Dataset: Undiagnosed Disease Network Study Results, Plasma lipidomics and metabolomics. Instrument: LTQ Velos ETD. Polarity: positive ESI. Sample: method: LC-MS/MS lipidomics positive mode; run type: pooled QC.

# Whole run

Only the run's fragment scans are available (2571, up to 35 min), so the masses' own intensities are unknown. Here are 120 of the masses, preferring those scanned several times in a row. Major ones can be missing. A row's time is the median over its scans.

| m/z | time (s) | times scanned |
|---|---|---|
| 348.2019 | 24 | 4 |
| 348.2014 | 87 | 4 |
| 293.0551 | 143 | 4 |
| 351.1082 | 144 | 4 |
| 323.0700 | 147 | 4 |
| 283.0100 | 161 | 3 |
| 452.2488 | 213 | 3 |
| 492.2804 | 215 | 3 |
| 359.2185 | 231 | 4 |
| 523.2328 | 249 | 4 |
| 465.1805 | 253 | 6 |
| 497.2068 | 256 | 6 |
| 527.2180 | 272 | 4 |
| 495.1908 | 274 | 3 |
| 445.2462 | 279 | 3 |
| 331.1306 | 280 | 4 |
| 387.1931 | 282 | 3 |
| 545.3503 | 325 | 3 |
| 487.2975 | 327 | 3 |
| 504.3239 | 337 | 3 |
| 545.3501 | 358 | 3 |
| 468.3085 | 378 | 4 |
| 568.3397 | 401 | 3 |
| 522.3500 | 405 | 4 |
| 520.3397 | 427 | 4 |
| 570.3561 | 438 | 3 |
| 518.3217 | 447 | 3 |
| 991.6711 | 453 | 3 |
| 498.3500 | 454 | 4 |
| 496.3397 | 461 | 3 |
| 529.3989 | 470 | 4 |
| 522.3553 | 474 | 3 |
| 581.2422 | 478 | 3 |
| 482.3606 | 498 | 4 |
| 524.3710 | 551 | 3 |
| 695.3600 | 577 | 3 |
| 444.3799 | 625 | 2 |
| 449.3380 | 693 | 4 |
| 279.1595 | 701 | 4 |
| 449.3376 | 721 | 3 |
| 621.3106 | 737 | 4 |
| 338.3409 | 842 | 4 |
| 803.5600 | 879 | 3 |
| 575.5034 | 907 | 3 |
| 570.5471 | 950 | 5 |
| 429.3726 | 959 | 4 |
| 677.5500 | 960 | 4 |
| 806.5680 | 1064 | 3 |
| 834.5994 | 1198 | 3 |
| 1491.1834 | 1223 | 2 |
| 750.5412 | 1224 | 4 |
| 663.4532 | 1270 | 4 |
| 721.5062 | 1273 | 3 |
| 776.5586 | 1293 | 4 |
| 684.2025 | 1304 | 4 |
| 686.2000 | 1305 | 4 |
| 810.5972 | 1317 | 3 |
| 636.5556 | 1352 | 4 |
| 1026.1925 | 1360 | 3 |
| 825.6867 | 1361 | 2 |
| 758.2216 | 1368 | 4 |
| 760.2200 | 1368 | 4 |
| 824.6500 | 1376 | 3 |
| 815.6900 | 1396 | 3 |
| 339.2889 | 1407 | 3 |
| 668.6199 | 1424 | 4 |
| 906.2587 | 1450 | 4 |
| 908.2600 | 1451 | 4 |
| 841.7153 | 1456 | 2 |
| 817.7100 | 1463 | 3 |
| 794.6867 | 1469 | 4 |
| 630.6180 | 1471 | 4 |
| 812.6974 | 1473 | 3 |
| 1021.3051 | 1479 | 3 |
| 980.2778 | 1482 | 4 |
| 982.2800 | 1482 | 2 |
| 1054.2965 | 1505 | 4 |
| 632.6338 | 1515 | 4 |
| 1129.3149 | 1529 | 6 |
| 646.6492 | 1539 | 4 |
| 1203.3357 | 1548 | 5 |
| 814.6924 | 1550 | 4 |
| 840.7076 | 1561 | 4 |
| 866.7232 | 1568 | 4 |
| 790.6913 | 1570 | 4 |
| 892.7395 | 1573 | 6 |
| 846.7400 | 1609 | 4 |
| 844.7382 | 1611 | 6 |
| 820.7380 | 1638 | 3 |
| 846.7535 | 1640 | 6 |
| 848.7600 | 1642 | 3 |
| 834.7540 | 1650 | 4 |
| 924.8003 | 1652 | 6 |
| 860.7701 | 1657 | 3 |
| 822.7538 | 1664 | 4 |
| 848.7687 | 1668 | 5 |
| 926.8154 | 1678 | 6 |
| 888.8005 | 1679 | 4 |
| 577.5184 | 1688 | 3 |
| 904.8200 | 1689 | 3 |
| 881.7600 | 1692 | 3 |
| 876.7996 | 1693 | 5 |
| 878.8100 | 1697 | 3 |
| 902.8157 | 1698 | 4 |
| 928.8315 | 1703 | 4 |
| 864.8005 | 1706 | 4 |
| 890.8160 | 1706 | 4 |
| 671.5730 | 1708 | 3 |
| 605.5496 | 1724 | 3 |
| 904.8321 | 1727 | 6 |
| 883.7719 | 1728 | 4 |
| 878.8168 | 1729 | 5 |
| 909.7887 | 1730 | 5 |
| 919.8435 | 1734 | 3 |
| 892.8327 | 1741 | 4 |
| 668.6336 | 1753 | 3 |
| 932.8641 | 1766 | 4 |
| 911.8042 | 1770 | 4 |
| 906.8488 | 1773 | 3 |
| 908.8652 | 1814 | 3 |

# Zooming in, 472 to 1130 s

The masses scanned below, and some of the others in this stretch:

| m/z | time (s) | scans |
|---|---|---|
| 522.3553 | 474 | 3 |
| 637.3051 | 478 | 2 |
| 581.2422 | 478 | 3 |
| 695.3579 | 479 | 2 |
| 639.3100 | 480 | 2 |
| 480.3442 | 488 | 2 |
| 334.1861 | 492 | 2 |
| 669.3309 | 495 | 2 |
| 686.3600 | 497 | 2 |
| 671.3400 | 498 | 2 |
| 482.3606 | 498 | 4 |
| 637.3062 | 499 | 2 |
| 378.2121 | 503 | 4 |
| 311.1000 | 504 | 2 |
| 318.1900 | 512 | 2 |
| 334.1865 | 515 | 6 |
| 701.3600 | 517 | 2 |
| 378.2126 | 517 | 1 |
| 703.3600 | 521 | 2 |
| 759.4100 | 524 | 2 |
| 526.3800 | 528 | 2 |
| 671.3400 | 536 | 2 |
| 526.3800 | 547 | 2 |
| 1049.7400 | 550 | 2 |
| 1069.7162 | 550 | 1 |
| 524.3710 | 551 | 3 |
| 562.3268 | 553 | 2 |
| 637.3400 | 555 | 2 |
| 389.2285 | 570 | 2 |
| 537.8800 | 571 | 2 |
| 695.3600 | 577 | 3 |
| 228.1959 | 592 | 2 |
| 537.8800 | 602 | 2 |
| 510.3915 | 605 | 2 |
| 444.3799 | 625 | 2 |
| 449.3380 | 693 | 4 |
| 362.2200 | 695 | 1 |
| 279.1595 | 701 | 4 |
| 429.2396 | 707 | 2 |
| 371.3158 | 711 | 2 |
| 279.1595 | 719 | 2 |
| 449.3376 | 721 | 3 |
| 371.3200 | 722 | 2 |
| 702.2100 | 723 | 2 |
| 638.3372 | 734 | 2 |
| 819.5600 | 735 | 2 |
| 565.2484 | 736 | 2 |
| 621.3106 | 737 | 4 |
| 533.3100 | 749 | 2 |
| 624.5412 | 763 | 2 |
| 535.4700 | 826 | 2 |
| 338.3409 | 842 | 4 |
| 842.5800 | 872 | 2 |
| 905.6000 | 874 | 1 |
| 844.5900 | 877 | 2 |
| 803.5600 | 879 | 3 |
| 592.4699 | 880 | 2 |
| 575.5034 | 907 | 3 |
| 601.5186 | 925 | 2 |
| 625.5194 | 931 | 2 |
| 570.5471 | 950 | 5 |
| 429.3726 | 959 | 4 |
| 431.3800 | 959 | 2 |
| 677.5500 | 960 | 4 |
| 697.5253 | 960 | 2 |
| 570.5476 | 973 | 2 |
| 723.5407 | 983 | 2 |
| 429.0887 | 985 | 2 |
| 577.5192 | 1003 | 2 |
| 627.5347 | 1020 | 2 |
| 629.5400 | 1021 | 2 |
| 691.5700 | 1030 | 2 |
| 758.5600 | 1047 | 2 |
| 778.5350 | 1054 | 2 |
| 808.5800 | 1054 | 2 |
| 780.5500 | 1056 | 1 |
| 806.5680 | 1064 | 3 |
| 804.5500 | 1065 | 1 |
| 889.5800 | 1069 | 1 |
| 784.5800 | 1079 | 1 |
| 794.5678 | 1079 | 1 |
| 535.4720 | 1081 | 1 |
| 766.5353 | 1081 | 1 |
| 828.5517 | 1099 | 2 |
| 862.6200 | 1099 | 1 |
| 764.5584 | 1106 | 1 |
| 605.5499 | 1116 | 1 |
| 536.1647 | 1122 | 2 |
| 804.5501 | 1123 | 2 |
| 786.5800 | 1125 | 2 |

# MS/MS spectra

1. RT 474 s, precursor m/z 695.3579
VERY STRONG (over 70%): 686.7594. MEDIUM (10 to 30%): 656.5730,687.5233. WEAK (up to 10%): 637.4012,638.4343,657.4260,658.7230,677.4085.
Ion formula probably C35H57N2O8P2+. This ion alone may not settle the call. Some main peaks are unassigned, so the spectrum may be mixed.

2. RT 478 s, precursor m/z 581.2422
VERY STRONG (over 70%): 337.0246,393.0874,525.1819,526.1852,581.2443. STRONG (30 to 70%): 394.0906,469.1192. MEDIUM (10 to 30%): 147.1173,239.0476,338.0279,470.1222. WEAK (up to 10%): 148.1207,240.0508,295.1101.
Mass differences fit C4H8 to 525.1819. Low-mass fragments fit 147.1173 C11H15+.

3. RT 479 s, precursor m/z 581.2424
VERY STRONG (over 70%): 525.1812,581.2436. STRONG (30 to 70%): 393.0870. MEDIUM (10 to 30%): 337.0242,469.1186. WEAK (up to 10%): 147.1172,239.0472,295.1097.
Mass differences fit C4H8 to 525.1812. Low-mass fragments fit 147.1172 C11H15+. Tentative formulas, best first: C29H43O8P2+, score 0.21.

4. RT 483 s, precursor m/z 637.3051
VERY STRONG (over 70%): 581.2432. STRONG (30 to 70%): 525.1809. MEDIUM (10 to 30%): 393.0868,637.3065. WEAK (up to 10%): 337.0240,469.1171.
Ion formula probably C33H51O8P2+. This ion alone may not settle the call.
Peak formulas, by exact mass:
  637.3065: C33H51O8P2+ (precursor)
  581.2432: C29H43O8P2+ (C4H8 lost)
  525.1809: C25H35O8P2+
  469.1171: C21H27O8P2+
  393.0868: C15H23O8P2+
  337.0240: C11H15O8P2+

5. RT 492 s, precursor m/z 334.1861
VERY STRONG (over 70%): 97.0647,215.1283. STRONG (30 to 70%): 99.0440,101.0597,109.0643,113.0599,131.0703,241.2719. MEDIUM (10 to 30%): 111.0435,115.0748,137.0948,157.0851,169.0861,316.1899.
Ion formula probably C15H28NO7+. The call may need more than this one scan.
Peak formulas, by exact mass:
  215.1283: C11H19O4+
  169.0861: C9H13O3+
  157.0851: C8H13O3+
  131.0703: C6H11O3+
  115.0748: C6H11O2+
  113.0599: C6H9O2+
  111.0435: C6H7O2+
  109.0643: C7H9O+
  101.0597: C5H9O2+
  99.0440: C5H7O2+
  97.0647: C6H9O+

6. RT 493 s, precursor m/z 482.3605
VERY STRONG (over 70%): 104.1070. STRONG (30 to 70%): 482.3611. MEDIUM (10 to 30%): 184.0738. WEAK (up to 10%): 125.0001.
Probably LPC O-16:0, C24H52NO6P, as [M+H]+.
Peak formulas, by exact mass:
  482.3611: C24H53NO6P+ (precursor)
  184.0738: C5H15NO4P+
  125.0001: C2H6O4P+
  104.1070: C5H14NO+

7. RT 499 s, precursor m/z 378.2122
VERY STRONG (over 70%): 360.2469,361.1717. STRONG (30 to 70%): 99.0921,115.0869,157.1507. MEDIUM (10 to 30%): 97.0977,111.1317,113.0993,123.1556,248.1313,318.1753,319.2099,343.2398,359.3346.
Low-mass fragments fit 115.0869 C5H11N2O+, 99.0921 C5H11N2+.

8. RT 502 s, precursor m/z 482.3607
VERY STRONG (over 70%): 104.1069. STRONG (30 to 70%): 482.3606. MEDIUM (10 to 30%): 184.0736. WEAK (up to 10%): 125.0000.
Probably LPC O-16:0, C24H52NO6P, as [M+H]+.
Peak formulas, by exact mass:
  482.3606: C24H53NO6P+ (precursor)
  184.0736: C5H15NO4P+
  125.0000: C2H6O4P+
  104.1069: C5H14NO+

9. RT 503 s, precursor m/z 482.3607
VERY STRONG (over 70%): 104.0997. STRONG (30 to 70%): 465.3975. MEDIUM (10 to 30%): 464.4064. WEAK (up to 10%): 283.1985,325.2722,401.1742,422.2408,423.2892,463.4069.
Composition C24H53NO6P+; not identified further. A better scan would help confirm this. Some main peaks are unassigned, so the spectrum may be mixed.

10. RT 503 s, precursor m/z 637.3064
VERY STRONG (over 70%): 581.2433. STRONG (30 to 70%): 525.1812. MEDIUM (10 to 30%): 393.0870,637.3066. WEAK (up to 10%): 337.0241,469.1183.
Mass differences fit C4H8 to 581.2433. Tentative formulas, best first: C29H49O15+, score 0.88. Top candidate: [M+H]+ of C29H48O15. Assuming C29H49O15+: fragments: 581.2433 C25H41O15+, 525.1812 C21H33O15+, 469.1183 C17H25O15+, 393.0870 C11H21O15+.

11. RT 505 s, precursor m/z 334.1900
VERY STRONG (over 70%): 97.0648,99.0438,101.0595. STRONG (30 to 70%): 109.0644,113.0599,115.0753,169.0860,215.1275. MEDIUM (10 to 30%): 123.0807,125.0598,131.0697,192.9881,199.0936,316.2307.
Low-mass fragments fit 125.0598 C7H9O2+, 123.0807 C8H11O+, 115.0753 C6H11O2+, 113.0599 C6H9O2+, 97.0648 C6H9O+.

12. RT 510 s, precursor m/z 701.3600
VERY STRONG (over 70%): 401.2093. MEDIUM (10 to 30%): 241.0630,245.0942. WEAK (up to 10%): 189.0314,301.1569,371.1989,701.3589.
Ion formula probably C35H59O10P2+.
Peak formulas, by exact mass:
  701.3589: C35H59O10P2+ (precursor)
  401.2093: C20H34O6P+
  245.0942: C11H18O4P+
  241.0630: C11H14O4P+
  189.0314: C7H10O4P+

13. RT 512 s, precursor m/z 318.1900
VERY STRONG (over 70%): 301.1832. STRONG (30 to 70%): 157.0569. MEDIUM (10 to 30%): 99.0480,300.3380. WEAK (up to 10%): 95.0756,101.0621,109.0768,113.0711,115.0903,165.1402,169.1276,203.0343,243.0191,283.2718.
Composition C15H28NO6+; not identified further. A better scan would help confirm this. Some main peaks are unassigned, so the spectrum may be mixed.

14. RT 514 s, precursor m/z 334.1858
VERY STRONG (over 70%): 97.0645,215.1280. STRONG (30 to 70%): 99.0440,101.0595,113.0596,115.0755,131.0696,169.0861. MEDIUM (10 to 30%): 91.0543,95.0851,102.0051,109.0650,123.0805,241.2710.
Ion formula probably C15H28NO7+. The call may need more than this one scan.
Peak formulas, by exact mass:
  215.1280: C11H19O4+
  169.0861: C9H13O3+
  131.0696: C6H11O3+
  123.0805: C8H11O+
  115.0755: C6H11O2+
  113.0596: C6H9O2+
  109.0650: C7H9O+
  101.0595: C5H9O2+
  99.0440: C5H7O2+
  97.0645: C6H9O+
  95.0851: C7H11+
  91.0543: C7H7+

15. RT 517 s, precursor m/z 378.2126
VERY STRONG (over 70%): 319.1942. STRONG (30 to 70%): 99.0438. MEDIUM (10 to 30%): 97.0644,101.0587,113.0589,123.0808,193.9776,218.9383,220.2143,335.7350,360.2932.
Ion formula probably C17H32NO8+. A better scan would help confirm this.

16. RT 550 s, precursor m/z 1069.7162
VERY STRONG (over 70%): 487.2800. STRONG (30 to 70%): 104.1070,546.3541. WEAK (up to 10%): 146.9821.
Composition C52H108N2NaO14P2+; not identified further. Class: Glycerophospholipids.
Peak formulas, by exact mass:
  104.1070: C5H14NO+

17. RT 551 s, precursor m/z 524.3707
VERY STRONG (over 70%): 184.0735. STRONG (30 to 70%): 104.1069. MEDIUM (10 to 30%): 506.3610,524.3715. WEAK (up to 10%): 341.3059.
LPC 18:0, C26H54NO7P, [M+H]+; lysophosphatidylcholine by its class-specific fragments.
Peak formulas, by exact mass:
  524.3715: C26H55NO7P+ (precursor)
  506.3610: C26H53NO6P+ (H2O lost)
  184.0735: C5H15NO4P+
  104.1069: C5H14NO+

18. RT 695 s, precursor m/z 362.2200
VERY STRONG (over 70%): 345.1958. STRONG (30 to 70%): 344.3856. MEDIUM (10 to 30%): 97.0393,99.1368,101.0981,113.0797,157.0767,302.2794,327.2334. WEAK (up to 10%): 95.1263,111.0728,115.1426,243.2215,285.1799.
Low-mass fragments fit 157.0767 C10H9N2+, 97.0393 C4H5N2O+.

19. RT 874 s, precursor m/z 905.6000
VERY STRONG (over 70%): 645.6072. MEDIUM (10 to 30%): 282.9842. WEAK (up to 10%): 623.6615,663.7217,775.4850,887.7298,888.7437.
Ion formula probably C50H86N2O10P+.

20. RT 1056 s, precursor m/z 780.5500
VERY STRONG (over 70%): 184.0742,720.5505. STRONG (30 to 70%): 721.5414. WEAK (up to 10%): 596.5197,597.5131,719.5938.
[M+H]+ of PC 36:5, C44H78NO8P (rule-based lipid annotation).
Peak formulas, by exact mass:
  721.5414: C42H76NO6P+•
  184.0742: C5H15NO4P+

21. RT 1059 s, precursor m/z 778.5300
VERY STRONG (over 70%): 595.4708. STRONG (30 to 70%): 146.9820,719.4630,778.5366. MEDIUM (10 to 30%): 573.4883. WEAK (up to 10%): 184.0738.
Ion formula probably C42H78NNaO8P+.
Peak formulas, by exact mass:
  778.5366: C42H78NNaO8P+ (precursor)
  719.4630: C39H69NaO8P+ (C3H9N lost)
  146.9820: C2H5NaO4P+

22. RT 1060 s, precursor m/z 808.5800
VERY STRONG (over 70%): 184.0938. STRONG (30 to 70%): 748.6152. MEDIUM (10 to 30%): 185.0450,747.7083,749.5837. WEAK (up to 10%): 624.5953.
Ion formula probably C46H81NO8P+. What was isolated is the M+2 isotope of that ion.

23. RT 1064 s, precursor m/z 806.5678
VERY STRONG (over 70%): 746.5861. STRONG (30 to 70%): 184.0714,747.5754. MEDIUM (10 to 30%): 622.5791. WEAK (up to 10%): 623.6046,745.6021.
Likely formula C46H80NO8P ([M+H]+, ion C46H81NO8P+). Class: Glycerophospholipids.
Peak formulas, by exact mass:
  622.5791: C39H76NO4+

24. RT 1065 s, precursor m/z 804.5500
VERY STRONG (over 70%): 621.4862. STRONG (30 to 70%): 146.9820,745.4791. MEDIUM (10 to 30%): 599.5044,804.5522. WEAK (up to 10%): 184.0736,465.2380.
Likely formula C44H80NO8P ([M+Na]+, ion C44H80NNaO8P+).
Peak formulas, by exact mass:
  804.5522: C44H80NNaO8P+ (precursor)
  745.4791: C41H71NaO8P+ (C3H9N lost)
  599.5044: C39H67O4+
  146.9820: C2H5NaO4P+

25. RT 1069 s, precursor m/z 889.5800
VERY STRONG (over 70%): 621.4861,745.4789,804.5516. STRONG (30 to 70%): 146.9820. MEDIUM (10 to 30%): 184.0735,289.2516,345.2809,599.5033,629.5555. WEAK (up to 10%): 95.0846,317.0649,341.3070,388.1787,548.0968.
Ion formula probably C47H86O13P+. A better scan would help confirm this.
Peak formulas, by exact mass:
  804.5516: C43H81O11P+•
  621.4861: C34H70O7P+
  599.5033: C39H67O4+
  289.2516: C20H33O+

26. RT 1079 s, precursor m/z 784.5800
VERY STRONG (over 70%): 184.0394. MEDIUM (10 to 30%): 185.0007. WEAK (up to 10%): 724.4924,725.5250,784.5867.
Ion formula probably C44H83NO8P+. A better scan would help confirm this.
Peak formulas, by exact mass:
  784.5867: C44H83NO8P+ (precursor)
  185.0007: C7H6O4P+
  184.0394: C11H6NO2+

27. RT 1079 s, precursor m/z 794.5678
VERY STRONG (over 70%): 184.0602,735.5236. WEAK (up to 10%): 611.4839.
Likely formula C45H80NO8P ([M+H]+, ion C45H81NO8P+).
Peak formulas, by exact mass:
  735.5236: C42H74NO7P+•
  611.4839: C43H63O2+
  184.0602: C8H10NO4+

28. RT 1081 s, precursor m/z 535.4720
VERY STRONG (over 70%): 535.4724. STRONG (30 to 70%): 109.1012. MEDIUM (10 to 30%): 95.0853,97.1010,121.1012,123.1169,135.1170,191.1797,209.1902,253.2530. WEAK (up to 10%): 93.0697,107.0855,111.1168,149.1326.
Composition C34H63O4+; not identified further. Class: Glycerolipids.
Peak formulas, by exact mass:
  535.4724: C34H63O4+ (precursor)
  253.2530: C17H33O+
  209.1902: C14H25O+
  191.1797: C14H23+
  149.1326: C11H17+
  135.1170: C10H15+
  123.1169: C9H15+
  121.1012: C9H13+
  111.1168: C8H15+
  109.1012: C8H13+
  107.0855: C8H11+
  97.1010: C7H13+
  95.0853: C7H11+
  93.0697: C7H9+

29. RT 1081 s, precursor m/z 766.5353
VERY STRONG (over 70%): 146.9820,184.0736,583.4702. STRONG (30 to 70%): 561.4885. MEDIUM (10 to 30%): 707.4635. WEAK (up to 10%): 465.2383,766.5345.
Composition C41H78NNaO8P+; not identified further.
Peak formulas, by exact mass:
  766.5345: C41H78NNaO8P+ (precursor)
  707.4635: C38H69NaO8P+ (C3H9N lost)
  561.4885: C36H65O4+
  465.2383: C23H39NaO6P+
  146.9820: C2H5NaO4P+

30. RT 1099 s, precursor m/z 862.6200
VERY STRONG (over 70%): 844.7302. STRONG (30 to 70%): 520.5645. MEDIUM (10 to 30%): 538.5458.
Ion formula probably C46H88NO13+. A better scan would help confirm this. Some main peaks are unassigned, so the spectrum may be mixed.

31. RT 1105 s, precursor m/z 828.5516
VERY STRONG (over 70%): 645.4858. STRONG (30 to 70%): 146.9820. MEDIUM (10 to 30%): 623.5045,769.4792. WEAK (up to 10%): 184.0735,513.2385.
Likely formula C46H80NO8P ([M+Na]+, ion C46H80NNaO8P+).
Peak formulas, by exact mass:
  769.4792: C43H71NaO8P+ (C3H9N lost)
  623.5045: C41H67O4+
  513.2385: C27H39NaO6P+
  146.9820: C2H5NaO4P+

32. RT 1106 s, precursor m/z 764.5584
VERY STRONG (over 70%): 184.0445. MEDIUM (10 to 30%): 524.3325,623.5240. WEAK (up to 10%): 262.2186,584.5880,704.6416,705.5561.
Ion formula probably C44H79NO7P+. A better scan would help confirm this.

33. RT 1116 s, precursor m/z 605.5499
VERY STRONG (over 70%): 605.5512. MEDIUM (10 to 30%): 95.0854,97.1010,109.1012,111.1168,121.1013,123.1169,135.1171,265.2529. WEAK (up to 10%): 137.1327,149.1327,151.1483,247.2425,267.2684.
Likely formula C39H74O5 ([M+H-H2O]+, ion C39H73O4+). Class: Glycerolipids.
Peak formulas, by exact mass:
  605.5512: C39H73O4+ (precursor)
  267.2684: C18H35O+
  265.2529: C18H33O+
  247.2425: C18H31+
  151.1483: C11H19+
  149.1327: C11H17+
  137.1327: C10H17+
  135.1171: C10H15+
  123.1169: C9H15+
  121.1013: C9H13+
  111.1168: C8H15+
  109.1012: C8H13+
  97.1010: C7H13+
  95.0854: C7H11+

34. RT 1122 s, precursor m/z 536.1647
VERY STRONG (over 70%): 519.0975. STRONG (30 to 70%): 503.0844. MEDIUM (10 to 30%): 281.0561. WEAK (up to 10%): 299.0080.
Likely siloxane background ion. A better scan would help confirm this.

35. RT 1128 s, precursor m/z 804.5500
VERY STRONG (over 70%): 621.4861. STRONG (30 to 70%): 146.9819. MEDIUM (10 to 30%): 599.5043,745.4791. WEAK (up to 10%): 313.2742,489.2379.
Likely formula C44H80NO8P ([M+Na]+, ion C44H80NNaO8P+).
Peak formulas, by exact mass:
  745.4791: C41H71NaO8P+ (C3H9N lost)
  599.5043: C39H67O4+
  489.2379: C25H39NaO6P+
  313.2742: C19H37O3+
  146.9819: C2H5NaO4P+

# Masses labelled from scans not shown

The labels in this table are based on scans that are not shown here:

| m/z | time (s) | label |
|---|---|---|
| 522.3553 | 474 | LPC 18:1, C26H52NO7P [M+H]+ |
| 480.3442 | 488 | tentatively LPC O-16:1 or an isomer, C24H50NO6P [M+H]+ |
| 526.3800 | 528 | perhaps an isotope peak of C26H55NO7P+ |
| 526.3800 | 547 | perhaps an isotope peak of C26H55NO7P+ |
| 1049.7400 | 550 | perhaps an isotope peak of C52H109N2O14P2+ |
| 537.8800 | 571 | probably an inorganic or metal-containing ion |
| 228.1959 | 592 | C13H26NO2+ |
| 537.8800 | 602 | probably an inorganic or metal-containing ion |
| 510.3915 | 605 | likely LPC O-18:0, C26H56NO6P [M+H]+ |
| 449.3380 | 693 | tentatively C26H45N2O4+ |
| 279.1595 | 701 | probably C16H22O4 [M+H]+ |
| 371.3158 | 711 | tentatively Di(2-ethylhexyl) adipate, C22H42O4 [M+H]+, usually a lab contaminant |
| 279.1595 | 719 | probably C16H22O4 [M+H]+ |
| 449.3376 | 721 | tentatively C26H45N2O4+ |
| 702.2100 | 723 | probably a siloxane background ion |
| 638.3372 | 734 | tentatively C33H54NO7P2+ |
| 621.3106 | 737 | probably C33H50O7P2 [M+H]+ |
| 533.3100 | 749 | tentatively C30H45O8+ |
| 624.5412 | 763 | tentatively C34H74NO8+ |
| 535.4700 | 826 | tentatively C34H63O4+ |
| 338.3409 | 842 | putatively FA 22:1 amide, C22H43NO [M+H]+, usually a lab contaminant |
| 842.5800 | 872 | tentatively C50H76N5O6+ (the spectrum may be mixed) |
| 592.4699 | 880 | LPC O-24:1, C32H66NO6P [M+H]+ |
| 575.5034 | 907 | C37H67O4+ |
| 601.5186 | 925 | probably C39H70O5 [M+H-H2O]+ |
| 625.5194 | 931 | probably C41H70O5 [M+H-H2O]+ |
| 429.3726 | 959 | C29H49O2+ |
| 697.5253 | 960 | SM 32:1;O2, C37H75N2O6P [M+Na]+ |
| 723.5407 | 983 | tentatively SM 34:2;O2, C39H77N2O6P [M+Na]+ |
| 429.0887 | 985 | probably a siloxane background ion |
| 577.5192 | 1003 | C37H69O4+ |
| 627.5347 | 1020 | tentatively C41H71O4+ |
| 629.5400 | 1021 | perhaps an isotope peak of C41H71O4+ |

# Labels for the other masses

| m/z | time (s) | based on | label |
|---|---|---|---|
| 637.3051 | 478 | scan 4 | tentatively C33H51O8P2+ |
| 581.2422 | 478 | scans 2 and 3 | unlabelled |
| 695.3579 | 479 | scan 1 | tentatively C35H57N2O8P2+ (the spectrum may be mixed) |
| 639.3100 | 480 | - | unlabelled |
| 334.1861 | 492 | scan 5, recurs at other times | tentatively C15H28NO7+ (perhaps background, or a peak's tail) |
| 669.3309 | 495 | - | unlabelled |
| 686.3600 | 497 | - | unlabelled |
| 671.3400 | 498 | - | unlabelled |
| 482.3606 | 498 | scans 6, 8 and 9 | likely LPC O-16:0, C24H52NO6P [M+H]+ |
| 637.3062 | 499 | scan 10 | unlabelled |
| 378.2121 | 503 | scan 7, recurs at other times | unlabelled (perhaps background, or a peak's tail) |
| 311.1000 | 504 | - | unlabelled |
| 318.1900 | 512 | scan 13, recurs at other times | probably C15H28NO6+ (the spectrum may be mixed) (perhaps background, or a peak's tail) |
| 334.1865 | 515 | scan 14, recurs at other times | tentatively C15H28NO7+ (perhaps background, or a peak's tail) |
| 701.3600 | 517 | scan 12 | tentatively C35H59O10P2+ |
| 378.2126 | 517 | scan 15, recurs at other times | tentatively C17H32NO8+ (perhaps background, or a peak's tail) |
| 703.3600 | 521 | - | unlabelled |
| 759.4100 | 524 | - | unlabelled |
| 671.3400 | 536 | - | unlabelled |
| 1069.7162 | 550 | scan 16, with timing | probably [2M+Na]+ of the molecule that gives 524.3710 (LPC 18:0) |
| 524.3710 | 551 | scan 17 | LPC 18:0, C26H54NO7P [M+H]+ |
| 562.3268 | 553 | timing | probably [M+K]+ of the molecule that gives 524.3710 (LPC 18:0) |
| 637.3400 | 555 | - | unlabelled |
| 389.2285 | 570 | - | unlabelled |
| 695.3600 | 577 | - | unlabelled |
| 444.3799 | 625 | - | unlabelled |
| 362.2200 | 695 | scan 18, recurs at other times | unlabelled (perhaps background, or a peak's tail) |
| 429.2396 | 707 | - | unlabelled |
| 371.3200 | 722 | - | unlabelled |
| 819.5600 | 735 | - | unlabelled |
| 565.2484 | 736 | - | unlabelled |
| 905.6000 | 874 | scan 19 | tentatively C50H86N2O10P+ |
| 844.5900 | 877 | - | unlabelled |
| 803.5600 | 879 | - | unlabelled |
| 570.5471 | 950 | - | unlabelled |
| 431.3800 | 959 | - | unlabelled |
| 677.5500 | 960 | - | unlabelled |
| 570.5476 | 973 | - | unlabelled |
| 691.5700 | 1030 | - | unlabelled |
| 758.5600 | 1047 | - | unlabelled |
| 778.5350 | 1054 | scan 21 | tentatively C42H78NNaO8P+ |
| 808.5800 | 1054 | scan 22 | perhaps an isotope peak of C46H81NO8P+ |
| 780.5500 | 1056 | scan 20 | PC 36:5, C44H78NO8P [M+H]+ |
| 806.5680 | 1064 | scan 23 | probably C46H80NO8P [M+H]+ |
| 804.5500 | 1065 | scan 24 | probably C44H80NO8P [M+Na]+ |
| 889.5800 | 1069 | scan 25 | tentatively C47H86O13P+ |
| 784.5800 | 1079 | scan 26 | tentatively C44H83NO8P+ |
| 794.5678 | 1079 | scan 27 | probably C45H80NO8P [M+H]+ |
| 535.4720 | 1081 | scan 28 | C34H63O4+ |
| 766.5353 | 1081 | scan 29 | C41H78NNaO8P+ |
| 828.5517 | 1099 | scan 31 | probably C46H80NO8P [M+Na]+ |
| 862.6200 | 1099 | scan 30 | tentatively C46H88NO13+ (the spectrum may be mixed) |
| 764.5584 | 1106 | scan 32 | tentatively C44H79NO7P+ |
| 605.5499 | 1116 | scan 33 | probably C39H74O5 [M+H-H2O]+ |
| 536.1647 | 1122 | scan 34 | probably a siloxane background ion |
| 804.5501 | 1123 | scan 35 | probably C44H80NO8P [M+Na]+ |
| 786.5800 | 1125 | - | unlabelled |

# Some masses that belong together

- At 551 s, 3 masses probably come from one molecule, LPC 18:0 (C26H54NO7P): 524.3710 [M+H]+, 562.3268 [M+K]+ and 1069.7162 [2M+Na]+.